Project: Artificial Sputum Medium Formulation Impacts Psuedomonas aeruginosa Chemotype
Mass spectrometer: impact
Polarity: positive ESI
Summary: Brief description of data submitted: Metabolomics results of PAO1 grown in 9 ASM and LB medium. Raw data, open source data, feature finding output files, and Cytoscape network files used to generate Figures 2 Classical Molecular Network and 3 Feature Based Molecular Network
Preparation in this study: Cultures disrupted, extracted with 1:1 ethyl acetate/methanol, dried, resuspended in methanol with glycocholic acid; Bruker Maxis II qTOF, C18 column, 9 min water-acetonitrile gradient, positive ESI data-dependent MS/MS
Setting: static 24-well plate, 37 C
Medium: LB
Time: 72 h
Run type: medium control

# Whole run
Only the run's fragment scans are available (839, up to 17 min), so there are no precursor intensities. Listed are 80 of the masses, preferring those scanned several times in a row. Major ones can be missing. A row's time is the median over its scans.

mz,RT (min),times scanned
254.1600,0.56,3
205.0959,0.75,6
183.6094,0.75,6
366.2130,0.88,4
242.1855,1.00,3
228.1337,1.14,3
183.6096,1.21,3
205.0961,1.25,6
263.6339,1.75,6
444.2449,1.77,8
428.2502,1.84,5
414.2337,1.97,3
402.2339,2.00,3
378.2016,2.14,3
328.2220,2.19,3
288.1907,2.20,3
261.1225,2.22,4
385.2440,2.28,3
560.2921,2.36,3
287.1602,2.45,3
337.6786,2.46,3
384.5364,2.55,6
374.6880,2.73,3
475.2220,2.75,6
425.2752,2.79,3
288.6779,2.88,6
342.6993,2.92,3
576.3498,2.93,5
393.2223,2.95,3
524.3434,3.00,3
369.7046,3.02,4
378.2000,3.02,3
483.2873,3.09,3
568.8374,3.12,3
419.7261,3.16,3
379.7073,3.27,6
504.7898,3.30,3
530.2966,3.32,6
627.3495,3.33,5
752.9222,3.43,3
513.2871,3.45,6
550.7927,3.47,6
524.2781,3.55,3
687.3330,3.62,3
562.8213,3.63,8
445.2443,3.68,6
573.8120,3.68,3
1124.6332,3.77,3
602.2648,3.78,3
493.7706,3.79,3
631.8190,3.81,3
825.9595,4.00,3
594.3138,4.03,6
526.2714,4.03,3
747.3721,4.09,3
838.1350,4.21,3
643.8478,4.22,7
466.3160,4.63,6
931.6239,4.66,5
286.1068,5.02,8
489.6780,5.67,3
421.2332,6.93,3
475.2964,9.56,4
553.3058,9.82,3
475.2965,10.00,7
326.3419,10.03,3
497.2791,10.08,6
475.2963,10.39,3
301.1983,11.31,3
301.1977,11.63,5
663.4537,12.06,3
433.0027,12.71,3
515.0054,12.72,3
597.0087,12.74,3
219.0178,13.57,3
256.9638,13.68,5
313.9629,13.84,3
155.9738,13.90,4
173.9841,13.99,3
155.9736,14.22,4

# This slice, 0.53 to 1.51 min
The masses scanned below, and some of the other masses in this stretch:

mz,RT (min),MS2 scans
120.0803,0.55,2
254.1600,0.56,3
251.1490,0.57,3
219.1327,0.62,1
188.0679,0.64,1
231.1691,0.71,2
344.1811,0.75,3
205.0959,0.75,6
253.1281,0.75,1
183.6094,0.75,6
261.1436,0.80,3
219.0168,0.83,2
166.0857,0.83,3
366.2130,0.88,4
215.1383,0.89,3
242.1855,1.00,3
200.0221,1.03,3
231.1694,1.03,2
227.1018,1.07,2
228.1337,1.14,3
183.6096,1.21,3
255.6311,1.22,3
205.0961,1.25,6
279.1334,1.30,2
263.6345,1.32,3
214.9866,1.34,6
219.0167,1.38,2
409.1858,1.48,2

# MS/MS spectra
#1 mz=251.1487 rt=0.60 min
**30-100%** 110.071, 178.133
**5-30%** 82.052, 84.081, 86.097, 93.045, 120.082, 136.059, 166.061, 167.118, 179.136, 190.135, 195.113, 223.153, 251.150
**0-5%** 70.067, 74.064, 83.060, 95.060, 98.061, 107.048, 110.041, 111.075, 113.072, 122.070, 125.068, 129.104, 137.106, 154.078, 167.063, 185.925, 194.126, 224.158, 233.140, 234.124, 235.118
Best ion formula, uncertain: C12H19N4O2+.
Annotated peaks: m/z 84.081 C5H10N+; m/z 86.097 C5H12N+; m/z 93.045 C5H5N2+; m/z 110.071 C5H8N3+; m/z 122.070 C6H8N3+; m/z 166.061 C7H8N3O2+ (C5H11N lost); m/z 167.118 C9H15N2O+ (C3H4N2O lost); m/z 178.133 C10H16N3+ (C2H3NO2 lost); m/z 190.135 C11H16N3+ (CH3NO2 lost); m/z 195.113 C10H15N2O2+ (C2H4N2 lost); m/z 223.153 C11H19N4O+ (CO lost); m/z 234.124 C12H16N3O2+ (NH3 lost); m/z 251.150 precursor

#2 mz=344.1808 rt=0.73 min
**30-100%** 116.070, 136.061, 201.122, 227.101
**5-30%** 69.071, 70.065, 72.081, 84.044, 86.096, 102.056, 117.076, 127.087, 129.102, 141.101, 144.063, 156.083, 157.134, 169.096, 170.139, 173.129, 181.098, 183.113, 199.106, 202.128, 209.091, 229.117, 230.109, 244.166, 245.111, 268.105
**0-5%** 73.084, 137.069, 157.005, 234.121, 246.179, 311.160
C15H26N3O6+; most likely C15H25N3O6 as [M+H]+. No structure assigned. Likely class: Carboxylic acids and derivatives. A better scan would help confirm this.
Candidates for C15H25N3O6 [M+H]+, with the chance of each: 0.42 Glu-Val-Pro, CC(C)C(NC(=O)C(N)CCC(=O)O)C(=O)N1CCCC1C(=O)O; 0.03 Val-Glu-Pro, CC(C)C(N)C(=O)NC(CCC(=O)O)C(=O)N1CCCC1C(=O)O; 0.55 none of these
Annotated peaks: m/z 69.071 C5H9+; m/z 70.065 C4H8N+; m/z 72.081 C4H10N+; m/z 84.044 C4H6NO+; m/z 86.096 C5H12N+; m/z 102.056 C4H8NO2+; m/z 116.070 C5H10NO2+; m/z 127.087 C6H11N2O+; m/z 129.102 C6H13N2O+; m/z 136.061 C4H10NO4+; m/z 141.101 C7H13N2O+; m/z 157.134 C8H17N2O+; m/z 169.096 C8H13N2O2+; m/z 173.129 C8H17N2O2+; m/z 181.098 C9H13N2O2+; m/z 183.113 C9H15N2O2+; m/z 201.122 C9H17N2O3+; m/z 209.091 C10H13N2O3+; m/z 227.101 C10H15N2O4+; m/z 229.117 C10H17N2O4+; m/z 244.166 C11H22N3O3+; m/z 245.111 C10H17N2O5+ (C5H9NO lost); m/z 246.179 C11H24N3O3+ (C4H2O3 lost)

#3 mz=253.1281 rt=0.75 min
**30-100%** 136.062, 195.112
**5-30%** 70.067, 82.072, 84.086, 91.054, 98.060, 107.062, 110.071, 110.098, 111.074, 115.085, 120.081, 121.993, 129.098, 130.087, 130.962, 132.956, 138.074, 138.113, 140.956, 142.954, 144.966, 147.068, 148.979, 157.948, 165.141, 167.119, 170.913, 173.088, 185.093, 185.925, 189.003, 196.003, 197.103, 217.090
Candidate ion formulas, none certain: C11H17N4O3+, score 0.18. Low-mass fragments fit 130.087 C6H12NO2+, 120.081 C8H10N+.

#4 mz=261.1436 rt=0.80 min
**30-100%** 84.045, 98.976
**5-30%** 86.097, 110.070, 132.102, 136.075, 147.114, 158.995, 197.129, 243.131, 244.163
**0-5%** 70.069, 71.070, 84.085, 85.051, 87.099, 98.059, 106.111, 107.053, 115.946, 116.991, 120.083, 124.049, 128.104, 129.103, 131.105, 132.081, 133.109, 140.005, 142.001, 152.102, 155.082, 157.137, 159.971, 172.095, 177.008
Best ion formula, uncertain: C11H21N2O5+.
Candidates for C11H20N2O5 [M+H]+, with the chance of each: 0.17 Glu-Leu, CC(C)CC(NC(=O)C(N)CCC(=O)O)C(=O)O; 0.04 glutamylisoleucine, CCC(C)C(NC(=O)C(N)CCC(=O)O)C(=O)O; 0.79 none of these
Annotated peaks: m/z 84.045 C4H6NO+; m/z 86.097 C5H12N+; m/z 132.102 C6H14NO2+; m/z 136.075 C8H10NO+; m/z 155.082 C7H11N2O2+; m/z 197.129 C10H17N2O2+ (CH2O2 + H2O lost)

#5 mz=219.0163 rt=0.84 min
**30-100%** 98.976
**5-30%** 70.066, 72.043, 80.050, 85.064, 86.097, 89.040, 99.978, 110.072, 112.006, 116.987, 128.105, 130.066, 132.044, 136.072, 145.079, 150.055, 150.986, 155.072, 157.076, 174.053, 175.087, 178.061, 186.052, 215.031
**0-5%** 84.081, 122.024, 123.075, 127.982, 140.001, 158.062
Likely inorganic or metal-containing ion. A better scan would help confirm this.

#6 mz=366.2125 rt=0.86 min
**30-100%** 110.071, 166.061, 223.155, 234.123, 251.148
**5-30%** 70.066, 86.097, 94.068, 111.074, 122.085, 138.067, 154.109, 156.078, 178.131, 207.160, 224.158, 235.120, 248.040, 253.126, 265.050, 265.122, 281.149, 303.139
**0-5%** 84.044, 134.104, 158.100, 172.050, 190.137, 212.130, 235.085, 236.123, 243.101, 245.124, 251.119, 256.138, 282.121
C17H28N5O4+; most likely C17H27N5O4 as [M+H]+. No structure assigned.
Candidates for C17H27N5O4 [M+H]+, with the chance of each: 0.47 CC(C)CC(N)C(=O)NC(Cc1cnc[nH]1)C(=O)N1CCCC1C(=O)O; 0.11 CCC(C)C(N)C(=O)NC(Cc1cnc[nH]1)C(=O)N1CCCC1C(=O)O; 0.42 none of these
Annotated peaks: m/z 70.066 C4H8N+; m/z 84.044 C4H6NO+; m/z 86.097 C5H12N+; m/z 110.071 C5H8N3+; m/z 154.109 C6H12N5+; m/z 166.061 C7H8N3O2+; m/z 172.050 C9H6N3O+; m/z 223.155 C11H19N4O+; m/z 234.123 C12H16N3O2+; m/z 245.124 C9H17N4O4+; m/z 251.119 C16H15N2O+; m/z 251.148 C12H19N4O2+; m/z 256.138 C10H18N5O3+; m/z 281.149 C14H21N2O4+ (C3H7N3 lost); m/z 282.121 C11H16N5O4+ (C6H12 lost)

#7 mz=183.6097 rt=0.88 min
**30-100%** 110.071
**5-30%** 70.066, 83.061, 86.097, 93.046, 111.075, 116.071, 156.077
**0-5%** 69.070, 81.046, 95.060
Unknown.

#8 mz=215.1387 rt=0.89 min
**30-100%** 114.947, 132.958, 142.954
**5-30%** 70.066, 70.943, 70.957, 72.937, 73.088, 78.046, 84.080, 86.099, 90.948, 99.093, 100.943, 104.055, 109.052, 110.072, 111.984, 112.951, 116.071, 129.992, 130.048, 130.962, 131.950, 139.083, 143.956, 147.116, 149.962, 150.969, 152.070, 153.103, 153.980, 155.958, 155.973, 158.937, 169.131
Best ion formula, uncertain: C10H19N2O3+. Some main peaks are unassigned, so the spectrum may be mixed.

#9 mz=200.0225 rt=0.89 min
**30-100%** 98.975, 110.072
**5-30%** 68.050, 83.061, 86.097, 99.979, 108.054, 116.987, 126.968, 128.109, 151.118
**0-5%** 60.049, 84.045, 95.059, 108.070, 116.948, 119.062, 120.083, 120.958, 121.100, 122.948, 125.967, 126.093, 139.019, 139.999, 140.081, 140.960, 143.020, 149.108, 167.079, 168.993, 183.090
Likely inorganic or metal-containing ion. A better scan would help confirm this.

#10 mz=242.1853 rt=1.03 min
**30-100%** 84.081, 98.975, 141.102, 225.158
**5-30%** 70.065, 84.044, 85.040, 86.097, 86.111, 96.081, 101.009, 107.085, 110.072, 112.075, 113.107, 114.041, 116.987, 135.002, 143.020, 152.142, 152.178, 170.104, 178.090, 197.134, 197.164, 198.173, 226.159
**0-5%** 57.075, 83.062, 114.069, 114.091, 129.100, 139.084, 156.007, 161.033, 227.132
Losses from the precursor: NH3 to 225.158, CH3NO to 197.164. Low-mass fragments fit 113.107 C6H13N2+, 107.085 C8H11+, 96.081 C6H10N+, 86.097 C5H12N+, 85.040 C3H5N2O+, 84.081 C5H10N+, 70.065 C4H8N+.

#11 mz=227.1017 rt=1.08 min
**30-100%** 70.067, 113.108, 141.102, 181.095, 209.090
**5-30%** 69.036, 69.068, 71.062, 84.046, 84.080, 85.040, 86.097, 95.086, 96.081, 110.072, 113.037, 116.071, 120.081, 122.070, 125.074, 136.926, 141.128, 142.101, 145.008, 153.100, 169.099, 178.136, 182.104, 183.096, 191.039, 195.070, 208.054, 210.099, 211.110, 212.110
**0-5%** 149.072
Ion formula C10H15N2O4+; adduct and structure open. A better scan would help confirm this.

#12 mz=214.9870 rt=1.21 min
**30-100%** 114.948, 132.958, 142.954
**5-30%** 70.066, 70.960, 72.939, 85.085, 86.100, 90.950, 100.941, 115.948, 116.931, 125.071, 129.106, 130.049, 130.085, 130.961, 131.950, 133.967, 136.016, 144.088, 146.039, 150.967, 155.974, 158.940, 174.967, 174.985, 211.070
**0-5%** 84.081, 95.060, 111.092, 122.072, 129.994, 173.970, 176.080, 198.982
Likely inorganic or metal-containing ion.

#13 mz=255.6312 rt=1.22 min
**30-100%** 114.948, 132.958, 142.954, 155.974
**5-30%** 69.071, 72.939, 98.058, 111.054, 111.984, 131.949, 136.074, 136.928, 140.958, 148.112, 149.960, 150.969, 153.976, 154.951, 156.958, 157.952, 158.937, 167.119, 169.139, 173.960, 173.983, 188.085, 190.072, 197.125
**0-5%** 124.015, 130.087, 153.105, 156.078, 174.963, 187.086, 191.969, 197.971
Likely inorganic or metal-containing ion.

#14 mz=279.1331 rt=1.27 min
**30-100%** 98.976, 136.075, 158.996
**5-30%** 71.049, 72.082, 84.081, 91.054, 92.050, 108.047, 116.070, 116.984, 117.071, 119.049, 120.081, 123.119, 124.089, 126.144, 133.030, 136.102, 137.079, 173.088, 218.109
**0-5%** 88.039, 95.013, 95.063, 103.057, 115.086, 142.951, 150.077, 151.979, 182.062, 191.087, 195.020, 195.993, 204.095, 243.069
Ion formula C14H19N2O4+; adduct and structure open.
Annotated peaks: m/z 71.049 C4H7O+; m/z 84.081 C5H10N+; m/z 88.039 C3H6NO2+; m/z 91.054 C7H7+; m/z 92.050 C6H6N+; m/z 95.013 C5H3O2+; m/z 115.086 C5H11N2O+; m/z 116.070 C5H10NO2+; m/z 119.049 C8H7O+; m/z 120.081 C8H10N+; m/z 136.075 C8H10NO+; m/z 150.077 C5H12NO4+

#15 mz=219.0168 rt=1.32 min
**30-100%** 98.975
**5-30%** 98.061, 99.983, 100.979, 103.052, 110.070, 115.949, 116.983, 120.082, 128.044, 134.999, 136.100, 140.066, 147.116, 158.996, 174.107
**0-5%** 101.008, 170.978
Likely inorganic or metal-containing ion.

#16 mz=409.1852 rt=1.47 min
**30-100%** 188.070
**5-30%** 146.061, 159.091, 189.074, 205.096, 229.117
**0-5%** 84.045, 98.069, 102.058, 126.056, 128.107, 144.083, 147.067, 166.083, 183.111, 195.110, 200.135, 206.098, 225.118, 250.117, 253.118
Ion formula C22H25N4O4+; adduct and structure open.
Annotated peaks: m/z 146.061 C9H8NO+; m/z 159.091 C10H11N2+; m/z 183.111 C9H15N2O2+; m/z 188.070 C11H10NO2+; m/z 205.096 C11H13N2O2+; m/z 229.117 C10H17N2O4+

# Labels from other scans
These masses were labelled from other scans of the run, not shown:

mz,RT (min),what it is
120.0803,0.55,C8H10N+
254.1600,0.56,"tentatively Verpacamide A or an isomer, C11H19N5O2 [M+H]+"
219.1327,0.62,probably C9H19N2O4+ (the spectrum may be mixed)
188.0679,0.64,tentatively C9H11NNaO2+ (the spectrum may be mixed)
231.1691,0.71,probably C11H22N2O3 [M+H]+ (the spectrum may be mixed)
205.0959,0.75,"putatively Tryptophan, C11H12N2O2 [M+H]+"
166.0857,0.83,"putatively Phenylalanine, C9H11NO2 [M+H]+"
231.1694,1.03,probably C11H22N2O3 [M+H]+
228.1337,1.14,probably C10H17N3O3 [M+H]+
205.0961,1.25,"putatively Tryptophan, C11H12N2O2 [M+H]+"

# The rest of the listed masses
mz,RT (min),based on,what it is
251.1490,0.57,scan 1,tentatively C12H19N4O2+
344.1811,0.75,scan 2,probably C15H25N3O6 [M+H]+
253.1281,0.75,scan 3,unlabelled
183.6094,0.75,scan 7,unlabelled
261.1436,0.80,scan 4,tentatively C11H21N2O5+
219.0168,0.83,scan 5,probably an inorganic or metal-containing ion
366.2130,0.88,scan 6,probably C17H27N5O4 [M+H]+
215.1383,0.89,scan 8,tentatively C10H19N2O3+ (the spectrum may be mixed)
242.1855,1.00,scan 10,unlabelled
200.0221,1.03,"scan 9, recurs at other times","probably an inorganic or metal-containing ion (perhaps background, or a peak's tail)"
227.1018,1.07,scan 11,probably C10H15N2O4+
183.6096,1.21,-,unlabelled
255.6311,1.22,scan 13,probably an inorganic or metal-containing ion
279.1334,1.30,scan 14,C14H19N2O4+
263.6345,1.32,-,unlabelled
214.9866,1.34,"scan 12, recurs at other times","probably an inorganic or metal-containing ion (perhaps background, or a peak's tail)"
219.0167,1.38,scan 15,probably an inorganic or metal-containing ion
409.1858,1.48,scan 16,C22H25N4O4+